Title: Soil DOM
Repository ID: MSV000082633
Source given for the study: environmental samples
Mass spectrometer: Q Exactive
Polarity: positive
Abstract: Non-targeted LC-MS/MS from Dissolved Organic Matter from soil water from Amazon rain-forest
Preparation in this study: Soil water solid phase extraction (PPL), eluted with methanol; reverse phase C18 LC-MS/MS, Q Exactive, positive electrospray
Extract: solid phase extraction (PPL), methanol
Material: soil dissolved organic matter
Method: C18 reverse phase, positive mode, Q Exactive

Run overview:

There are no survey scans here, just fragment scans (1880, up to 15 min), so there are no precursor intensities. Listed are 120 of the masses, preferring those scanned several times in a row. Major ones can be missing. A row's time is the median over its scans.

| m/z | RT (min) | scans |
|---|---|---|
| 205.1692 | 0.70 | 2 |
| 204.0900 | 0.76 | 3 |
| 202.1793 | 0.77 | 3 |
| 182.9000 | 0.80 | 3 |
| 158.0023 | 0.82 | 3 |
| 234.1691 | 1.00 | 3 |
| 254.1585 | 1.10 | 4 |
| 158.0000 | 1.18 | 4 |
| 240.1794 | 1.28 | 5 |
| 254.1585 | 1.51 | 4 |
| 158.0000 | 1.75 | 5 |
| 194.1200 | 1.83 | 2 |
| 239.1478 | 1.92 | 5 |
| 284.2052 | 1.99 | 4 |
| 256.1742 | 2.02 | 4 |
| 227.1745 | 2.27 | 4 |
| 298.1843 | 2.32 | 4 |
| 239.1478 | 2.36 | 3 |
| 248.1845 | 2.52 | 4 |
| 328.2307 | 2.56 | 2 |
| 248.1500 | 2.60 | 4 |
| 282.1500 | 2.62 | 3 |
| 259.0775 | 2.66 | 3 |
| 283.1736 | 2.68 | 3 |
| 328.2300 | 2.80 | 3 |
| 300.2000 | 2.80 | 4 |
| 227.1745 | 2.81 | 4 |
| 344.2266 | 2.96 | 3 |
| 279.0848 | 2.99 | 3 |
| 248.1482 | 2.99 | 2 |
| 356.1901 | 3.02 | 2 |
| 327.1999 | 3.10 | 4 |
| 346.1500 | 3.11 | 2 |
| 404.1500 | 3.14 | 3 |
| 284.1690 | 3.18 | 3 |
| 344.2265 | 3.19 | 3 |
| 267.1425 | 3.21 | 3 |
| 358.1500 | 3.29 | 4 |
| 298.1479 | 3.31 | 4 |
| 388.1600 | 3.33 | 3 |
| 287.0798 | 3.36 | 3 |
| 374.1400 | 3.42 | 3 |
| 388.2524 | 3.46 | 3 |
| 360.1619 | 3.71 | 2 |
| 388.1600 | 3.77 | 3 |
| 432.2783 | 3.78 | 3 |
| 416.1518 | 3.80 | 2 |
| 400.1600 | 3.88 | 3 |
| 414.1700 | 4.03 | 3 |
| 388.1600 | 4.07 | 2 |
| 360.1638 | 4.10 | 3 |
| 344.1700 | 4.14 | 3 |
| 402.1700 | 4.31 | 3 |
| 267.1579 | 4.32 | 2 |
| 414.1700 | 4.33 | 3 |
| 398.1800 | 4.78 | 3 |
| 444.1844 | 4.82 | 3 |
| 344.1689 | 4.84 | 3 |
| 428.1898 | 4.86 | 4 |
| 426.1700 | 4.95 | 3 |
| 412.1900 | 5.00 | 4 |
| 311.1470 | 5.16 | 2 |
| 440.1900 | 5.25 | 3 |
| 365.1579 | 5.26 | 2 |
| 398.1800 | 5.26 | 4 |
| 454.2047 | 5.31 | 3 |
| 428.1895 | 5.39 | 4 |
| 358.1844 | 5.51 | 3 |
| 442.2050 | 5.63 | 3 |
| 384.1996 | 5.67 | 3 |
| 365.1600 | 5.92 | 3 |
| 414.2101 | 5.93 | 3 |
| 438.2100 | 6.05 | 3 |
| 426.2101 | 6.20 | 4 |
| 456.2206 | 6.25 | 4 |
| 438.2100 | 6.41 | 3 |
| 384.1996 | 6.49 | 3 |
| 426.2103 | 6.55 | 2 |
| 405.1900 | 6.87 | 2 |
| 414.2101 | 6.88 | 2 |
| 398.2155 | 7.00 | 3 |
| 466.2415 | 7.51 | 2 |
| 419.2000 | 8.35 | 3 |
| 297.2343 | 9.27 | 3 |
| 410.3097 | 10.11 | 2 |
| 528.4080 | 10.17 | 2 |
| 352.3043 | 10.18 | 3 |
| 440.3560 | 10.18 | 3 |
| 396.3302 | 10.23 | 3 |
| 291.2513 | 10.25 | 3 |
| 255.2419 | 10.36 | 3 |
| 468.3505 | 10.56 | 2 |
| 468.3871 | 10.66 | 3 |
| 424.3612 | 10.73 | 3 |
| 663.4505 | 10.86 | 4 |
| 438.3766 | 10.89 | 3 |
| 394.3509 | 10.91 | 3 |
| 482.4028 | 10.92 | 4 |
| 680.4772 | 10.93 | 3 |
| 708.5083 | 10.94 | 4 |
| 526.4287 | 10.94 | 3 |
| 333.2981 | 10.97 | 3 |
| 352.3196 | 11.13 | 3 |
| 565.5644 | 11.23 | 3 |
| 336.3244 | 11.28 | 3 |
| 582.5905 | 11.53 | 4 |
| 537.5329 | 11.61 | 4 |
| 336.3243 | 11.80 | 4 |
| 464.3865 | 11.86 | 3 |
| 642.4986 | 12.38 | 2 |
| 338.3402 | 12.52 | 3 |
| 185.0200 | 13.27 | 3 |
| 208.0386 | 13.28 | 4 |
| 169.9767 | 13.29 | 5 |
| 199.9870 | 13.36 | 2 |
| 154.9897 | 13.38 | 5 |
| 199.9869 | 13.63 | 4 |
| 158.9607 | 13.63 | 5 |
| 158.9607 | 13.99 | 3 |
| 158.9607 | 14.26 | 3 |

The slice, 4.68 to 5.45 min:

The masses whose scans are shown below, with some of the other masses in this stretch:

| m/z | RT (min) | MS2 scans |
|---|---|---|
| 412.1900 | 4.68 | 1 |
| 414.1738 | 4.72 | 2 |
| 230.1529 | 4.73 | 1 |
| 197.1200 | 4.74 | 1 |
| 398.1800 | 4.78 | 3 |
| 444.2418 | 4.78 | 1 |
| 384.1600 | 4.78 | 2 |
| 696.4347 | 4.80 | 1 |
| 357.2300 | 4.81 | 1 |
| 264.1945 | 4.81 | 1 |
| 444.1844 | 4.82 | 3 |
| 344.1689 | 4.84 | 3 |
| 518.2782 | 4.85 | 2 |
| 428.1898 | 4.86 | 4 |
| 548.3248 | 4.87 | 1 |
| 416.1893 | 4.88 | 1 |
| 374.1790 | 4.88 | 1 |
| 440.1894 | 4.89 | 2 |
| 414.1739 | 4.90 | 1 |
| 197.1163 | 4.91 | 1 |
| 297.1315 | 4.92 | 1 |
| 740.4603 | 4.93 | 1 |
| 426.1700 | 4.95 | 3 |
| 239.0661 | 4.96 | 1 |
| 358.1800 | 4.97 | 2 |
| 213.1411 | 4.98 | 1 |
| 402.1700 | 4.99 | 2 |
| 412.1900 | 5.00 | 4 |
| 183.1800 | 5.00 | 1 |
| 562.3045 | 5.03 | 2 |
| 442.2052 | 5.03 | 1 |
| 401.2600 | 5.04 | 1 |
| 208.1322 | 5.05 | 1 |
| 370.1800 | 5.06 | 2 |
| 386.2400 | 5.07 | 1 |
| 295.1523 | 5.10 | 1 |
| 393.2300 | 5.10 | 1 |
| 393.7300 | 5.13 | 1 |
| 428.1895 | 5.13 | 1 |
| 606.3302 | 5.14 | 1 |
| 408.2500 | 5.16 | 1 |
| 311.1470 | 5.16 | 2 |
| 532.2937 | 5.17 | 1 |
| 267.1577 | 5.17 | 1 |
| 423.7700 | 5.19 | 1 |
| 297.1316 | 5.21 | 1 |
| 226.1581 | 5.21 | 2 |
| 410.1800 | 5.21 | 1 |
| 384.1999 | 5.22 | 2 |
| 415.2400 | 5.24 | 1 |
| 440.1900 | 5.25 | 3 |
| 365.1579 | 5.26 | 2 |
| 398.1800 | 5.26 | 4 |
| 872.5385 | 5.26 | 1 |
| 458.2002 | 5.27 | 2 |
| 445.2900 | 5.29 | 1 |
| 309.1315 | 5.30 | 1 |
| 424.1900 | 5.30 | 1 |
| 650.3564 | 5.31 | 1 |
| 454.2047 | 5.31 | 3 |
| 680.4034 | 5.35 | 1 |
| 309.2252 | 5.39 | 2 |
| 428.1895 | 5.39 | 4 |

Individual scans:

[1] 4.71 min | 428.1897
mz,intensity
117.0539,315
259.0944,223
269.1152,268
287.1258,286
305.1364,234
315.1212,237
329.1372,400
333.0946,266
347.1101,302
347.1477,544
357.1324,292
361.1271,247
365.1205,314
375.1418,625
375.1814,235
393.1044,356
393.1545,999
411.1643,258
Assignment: Losses from the precursor: NH3 to 411.1643. Likely formula C20H26O9 ([M+NH4]+, ion C20H30NO9+).

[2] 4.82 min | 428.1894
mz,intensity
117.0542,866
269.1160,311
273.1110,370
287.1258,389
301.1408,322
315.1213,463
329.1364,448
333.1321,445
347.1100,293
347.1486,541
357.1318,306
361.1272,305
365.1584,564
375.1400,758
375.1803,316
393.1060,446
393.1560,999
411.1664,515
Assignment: Likely formula C20H26O9 ([M+NH4]+, ion C20H30NO9+).

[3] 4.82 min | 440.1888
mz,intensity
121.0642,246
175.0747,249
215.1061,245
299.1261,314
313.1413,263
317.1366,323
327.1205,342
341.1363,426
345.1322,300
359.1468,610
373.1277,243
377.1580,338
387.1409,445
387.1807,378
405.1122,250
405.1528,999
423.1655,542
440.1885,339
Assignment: Likely formula C21H26O9 ([M+NH4]+, ion C21H30NO9+).

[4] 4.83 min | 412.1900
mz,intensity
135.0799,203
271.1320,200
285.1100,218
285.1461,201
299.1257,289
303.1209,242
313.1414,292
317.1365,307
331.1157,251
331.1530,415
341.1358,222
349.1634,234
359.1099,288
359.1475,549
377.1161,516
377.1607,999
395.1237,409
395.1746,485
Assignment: Small ions: 135.0799 C9H11O+. Formula: undetermined. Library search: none.

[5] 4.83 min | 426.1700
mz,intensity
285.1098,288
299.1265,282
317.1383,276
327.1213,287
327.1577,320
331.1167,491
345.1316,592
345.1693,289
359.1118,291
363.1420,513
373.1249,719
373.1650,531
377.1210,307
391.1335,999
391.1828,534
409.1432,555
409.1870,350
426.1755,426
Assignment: Losses from the precursor: NH3 to 409.1432, H2O + NH3 to 391.1335. Formula: undetermined. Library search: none.

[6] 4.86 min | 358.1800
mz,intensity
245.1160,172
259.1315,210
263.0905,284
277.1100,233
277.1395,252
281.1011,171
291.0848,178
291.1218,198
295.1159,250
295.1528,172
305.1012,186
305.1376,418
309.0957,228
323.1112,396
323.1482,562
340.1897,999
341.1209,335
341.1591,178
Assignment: Formula: undetermined. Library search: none.

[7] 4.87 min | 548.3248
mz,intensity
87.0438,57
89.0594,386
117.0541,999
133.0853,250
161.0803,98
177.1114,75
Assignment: Likely COC(=O)COCCOCCOCCOCCOCCOCCOCCOCCOCCOCCO (C23H46O13, [M+NH4]+). Class: Carboxylic acids and derivatives.
Chance of each structure for C23H46O13 [M+NH4]+:
COC(=O)COCCOCCOCCOCCOCCOCCOCCOCCOCCOCCO 0.73
O=C(O)CCOCCOCCOCCOCCOCCOCCOCCOCCOCCOCCO 0.04
not listed 0.23

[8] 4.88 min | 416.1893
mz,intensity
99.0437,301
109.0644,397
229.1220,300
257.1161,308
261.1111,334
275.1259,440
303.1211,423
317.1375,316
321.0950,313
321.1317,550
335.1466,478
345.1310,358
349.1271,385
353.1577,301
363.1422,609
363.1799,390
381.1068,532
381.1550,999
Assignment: Ion formula probably C19H30NO9+.

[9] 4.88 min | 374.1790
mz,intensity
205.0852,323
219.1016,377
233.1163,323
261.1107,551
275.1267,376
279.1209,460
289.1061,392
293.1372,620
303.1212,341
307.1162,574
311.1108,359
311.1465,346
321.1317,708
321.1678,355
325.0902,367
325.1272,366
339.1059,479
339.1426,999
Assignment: Likely formula C17H24O8 ([M+NH4]+, ion C17H28NO8+).

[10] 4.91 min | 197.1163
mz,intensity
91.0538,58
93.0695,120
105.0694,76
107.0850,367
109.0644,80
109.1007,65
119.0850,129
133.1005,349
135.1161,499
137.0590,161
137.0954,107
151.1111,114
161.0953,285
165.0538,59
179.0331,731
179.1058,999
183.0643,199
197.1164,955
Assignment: Losses from the precursor: H2O to 179.1058, 2 H2O to 161.0953, CH2O2 to 151.1111, CH2O2 + H2O to 133.1005. Likely Loliolide, CC1(C)CC(O)CC2(C)OC(=O)C=C12 (C11H16O3, [M+H]+).
Chance of each structure for C11H16O3 [M+H]+:
Loliolide, CC1(C)CC(O)CC2(C)OC(=O)C=C12 0.82
not listed 0.18

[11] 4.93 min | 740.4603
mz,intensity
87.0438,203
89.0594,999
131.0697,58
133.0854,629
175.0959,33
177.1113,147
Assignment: Likely HO-PEG16-OH, OCCOCCOCCOCCOCCOCCOCCOCCOCCOCCOCCOCCOCCOCCOCCOCCO (C32H66O17, [M+NH4]+). Class: Organooxygen compounds.
Chance of each structure for C32H66O17 [M+NH4]+:
HO-PEG16-OH, OCCOCCOCCOCCOCCOCCOCCOCCOCCOCCOCCOCCOCCOCCOCCOCCO 0.84
not listed 0.16

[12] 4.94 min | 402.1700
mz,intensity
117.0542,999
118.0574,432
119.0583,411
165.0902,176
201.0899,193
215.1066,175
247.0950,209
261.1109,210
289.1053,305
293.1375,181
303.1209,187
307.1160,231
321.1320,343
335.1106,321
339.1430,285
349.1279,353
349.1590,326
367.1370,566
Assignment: Likely calcium adduct ion: CaC13H34N2O7S+. A better scan would help confirm this.

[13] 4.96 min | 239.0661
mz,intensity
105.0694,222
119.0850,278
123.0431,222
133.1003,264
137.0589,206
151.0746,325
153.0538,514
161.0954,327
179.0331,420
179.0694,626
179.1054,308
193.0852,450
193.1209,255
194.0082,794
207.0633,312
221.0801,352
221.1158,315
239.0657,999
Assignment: Losses from the precursor: C2H7N to 194.0082. Ion formula probably C11H15N2S2+. A better scan would help confirm this. Some main peaks are unassigned, so the spectrum may be mixed.

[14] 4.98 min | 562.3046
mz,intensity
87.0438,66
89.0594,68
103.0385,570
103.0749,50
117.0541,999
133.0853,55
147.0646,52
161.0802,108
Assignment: Tentatively COC(=O)COCCOCCOCCOCCOCCOCCOCCOCCOCCOCC(=O)O (C23H44O14, [M+NH4]+).
Chance of each structure for C23H44O14 [M+NH4]+:
COC(=O)COCCOCCOCCOCCOCCOCCOCCOCCOCCOCC(=O)O 0.63
not listed 0.37

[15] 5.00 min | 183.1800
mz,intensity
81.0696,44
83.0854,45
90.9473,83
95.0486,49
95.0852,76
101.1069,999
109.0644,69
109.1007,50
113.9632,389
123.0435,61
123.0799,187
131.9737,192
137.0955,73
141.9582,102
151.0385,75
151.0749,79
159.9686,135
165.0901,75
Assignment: Formula: undetermined. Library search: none.

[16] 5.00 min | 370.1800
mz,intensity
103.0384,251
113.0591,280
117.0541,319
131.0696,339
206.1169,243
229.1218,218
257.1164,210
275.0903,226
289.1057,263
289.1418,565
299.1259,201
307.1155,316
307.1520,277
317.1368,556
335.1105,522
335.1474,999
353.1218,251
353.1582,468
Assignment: Likely calcium adduct ion: CaC13H34N2O5S+.

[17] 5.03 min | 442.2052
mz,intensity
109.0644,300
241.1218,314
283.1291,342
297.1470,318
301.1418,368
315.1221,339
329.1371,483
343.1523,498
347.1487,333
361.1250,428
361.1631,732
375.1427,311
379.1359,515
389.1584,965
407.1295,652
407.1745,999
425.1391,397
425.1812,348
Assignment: Likely formula C21H28O9 ([M+NH4]+, ion C21H32NO9+).

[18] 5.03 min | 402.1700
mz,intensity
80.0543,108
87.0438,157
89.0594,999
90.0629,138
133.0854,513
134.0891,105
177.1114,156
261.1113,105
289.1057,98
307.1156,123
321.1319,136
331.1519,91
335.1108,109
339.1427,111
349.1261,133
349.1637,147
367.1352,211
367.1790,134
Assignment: Likely calcium adduct ion: CaC13H34N2O7S+. A better scan would help confirm this.

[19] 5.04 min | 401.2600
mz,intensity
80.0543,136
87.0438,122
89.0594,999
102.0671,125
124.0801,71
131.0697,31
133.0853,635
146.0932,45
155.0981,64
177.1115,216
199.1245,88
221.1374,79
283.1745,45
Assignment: Small ions: 133.0853 C6H13O3+, 89.0594 C4H9O2+, 87.0438 C4H7O2+. Formula: undetermined. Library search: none.

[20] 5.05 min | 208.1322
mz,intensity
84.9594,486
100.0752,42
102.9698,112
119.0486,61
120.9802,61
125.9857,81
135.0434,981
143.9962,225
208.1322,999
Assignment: The ion is C12H18NO2+. Class: Benzene and substituted derivatives.

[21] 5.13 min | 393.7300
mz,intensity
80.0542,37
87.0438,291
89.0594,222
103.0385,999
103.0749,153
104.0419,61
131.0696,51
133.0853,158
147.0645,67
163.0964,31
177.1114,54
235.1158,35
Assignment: Small ions: 133.0853 C6H13O3+, 103.0749 C5H11O2+, 103.0385 C4H7O3+, 89.0594 C4H9O2+, 87.0438 C4H7O2+. Formula: undetermined. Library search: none.

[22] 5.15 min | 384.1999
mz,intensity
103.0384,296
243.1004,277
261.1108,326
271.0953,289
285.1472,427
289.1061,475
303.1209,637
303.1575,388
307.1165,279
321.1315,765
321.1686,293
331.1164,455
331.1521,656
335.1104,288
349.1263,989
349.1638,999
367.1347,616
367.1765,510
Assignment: Likely formula C19H26O7 ([M+NH4]+, ion C19H30NO7+).

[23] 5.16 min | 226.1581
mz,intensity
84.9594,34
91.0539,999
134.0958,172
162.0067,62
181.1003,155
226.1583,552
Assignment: The ion is C16H20N+. Class: Benzene and substituted derivatives.

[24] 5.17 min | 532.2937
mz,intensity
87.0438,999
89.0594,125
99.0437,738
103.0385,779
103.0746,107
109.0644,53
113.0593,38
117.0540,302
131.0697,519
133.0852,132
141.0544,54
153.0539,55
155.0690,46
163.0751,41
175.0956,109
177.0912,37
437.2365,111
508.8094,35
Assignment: Ion formula probably C22H46NO13+. This spectrum alone may not be enough to confirm it.
Chance of each structure for C22H42O13 [M+NH4]+:
O=C(O)CCC(=O)OCCOCCOCCOCCOCCOCCOCCOCCOCCO (in silico) 0.08
O=C(O)CCOCCOCCOCCOCCOCCOCCOCCOCCOCCC(=O)O 0.06
not listed 0.86

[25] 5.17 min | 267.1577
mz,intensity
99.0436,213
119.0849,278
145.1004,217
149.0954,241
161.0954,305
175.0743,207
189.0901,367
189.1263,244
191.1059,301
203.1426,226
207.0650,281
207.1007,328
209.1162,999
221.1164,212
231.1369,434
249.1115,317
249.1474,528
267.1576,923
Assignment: The ion is C15H23O4+.

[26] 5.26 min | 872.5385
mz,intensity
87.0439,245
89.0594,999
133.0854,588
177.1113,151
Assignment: Likely OCCOCCOCCOCCOCCOCCOCCOCCOCCOCCOCCOCCOCCOCCOCCOCCOCCOCCOCCO (C38H78O20, [M+NH4]+).
Chance of each structure for C38H78O20 [M+NH4]+:
OCCOCCOCCOCCOCCOCCOCCOCCOCCOCCOCCOCCOCCOCCOCCOCCOCCOCCOCCO 0.73
not listed 0.27

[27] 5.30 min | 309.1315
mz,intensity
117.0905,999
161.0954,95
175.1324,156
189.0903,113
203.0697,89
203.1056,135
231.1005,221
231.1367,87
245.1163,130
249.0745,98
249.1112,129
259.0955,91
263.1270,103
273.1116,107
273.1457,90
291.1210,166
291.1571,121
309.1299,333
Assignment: The ion is C16H21O6+.

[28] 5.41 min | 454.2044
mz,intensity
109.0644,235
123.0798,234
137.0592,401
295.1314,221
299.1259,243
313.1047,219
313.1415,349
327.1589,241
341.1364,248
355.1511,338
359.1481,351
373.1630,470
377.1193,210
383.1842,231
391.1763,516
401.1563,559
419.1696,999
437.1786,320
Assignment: Likely formula C22H28O9 ([M+NH4]+, ion C22H32NO9+).

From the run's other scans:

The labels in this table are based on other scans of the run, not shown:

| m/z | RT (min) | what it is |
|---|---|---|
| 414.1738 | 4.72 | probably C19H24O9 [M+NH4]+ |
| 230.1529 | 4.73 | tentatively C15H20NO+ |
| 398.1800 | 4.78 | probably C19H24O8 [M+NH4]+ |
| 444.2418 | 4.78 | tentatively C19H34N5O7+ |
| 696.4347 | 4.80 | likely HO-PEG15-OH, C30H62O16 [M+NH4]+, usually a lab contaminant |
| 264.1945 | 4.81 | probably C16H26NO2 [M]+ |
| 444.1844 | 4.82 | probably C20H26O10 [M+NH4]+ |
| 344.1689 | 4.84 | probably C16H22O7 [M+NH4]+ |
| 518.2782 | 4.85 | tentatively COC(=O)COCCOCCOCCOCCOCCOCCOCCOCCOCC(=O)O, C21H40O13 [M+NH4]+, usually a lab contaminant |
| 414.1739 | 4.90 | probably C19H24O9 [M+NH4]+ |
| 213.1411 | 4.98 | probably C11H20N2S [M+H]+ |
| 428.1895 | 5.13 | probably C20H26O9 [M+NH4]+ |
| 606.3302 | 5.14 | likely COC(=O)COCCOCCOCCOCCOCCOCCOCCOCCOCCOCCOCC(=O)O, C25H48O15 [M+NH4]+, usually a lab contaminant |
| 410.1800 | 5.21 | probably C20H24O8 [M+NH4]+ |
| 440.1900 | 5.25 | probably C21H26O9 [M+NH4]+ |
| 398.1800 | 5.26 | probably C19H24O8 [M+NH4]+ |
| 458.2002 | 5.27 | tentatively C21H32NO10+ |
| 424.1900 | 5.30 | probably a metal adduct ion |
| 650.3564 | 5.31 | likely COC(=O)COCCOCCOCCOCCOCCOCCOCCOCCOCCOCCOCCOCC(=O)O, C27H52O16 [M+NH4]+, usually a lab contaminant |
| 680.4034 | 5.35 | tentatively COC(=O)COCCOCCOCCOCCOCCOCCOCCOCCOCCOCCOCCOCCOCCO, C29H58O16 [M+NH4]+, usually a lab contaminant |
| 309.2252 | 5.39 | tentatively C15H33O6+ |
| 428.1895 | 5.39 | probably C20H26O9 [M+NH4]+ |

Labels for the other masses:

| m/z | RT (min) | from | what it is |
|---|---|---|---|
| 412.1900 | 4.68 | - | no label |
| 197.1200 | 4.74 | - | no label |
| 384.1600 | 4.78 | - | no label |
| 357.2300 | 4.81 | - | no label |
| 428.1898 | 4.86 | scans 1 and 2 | probably C20H26O9 [M+NH4]+ |
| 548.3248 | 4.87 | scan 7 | likely COC(=O)COCCOCCOCCOCCOCCOCCOCCOCCOCCOCCO, C23H46O13 [M+NH4]+, usually a lab contaminant |
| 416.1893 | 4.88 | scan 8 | tentatively C19H30NO9+ |
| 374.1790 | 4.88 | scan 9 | probably C17H24O8 [M+NH4]+ |
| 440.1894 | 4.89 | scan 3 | probably C21H26O9 [M+NH4]+ |
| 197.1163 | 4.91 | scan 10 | likely Loliolide, C11H16O3 [M+H]+ |
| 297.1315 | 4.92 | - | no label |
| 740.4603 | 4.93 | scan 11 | likely HO-PEG16-OH, C32H66O17 [M+NH4]+, usually a lab contaminant |
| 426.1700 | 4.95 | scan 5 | no label |
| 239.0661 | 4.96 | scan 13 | tentatively C11H15N2S2+ (the spectrum may be mixed) |
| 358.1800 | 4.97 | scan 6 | no label |
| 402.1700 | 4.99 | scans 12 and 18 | probably a calcium adduct ion |
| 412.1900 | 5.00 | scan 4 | no label |
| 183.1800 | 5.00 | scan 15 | no label |
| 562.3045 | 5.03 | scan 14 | tentatively COC(=O)COCCOCCOCCOCCOCCOCCOCCOCCOCCOCC(=O)O, C23H44O14 [M+NH4]+, usually a lab contaminant |
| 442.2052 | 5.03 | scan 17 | probably C21H28O9 [M+NH4]+ |
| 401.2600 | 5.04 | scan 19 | no label |
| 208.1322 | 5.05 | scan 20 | C12H18NO2+ |
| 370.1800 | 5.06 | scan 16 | probably a calcium adduct ion |
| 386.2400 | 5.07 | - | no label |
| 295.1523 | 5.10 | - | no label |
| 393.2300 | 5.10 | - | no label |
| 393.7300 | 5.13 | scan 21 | no label |
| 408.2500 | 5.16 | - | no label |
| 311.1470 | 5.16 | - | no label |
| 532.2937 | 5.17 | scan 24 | tentatively C22H46NO13+ |
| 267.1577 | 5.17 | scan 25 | C15H23O4+ |
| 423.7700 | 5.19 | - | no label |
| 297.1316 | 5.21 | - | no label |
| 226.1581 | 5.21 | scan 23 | C16H20N+ |
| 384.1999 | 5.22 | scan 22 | probably C19H26O7 [M+NH4]+ |
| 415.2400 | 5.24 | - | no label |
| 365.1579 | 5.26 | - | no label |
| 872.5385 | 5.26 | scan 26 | likely OCCOCCOCCOCCOCCOCCOCCOCCOCCOCCOCCOCCOCCOCCOCCOCCOCCOCCOCCO, C38H78O20 [M+NH4]+, usually a lab contaminant |
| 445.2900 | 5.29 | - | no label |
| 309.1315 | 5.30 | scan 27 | C16H21O6+ |
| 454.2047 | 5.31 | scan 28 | probably C22H28O9 [M+NH4]+ |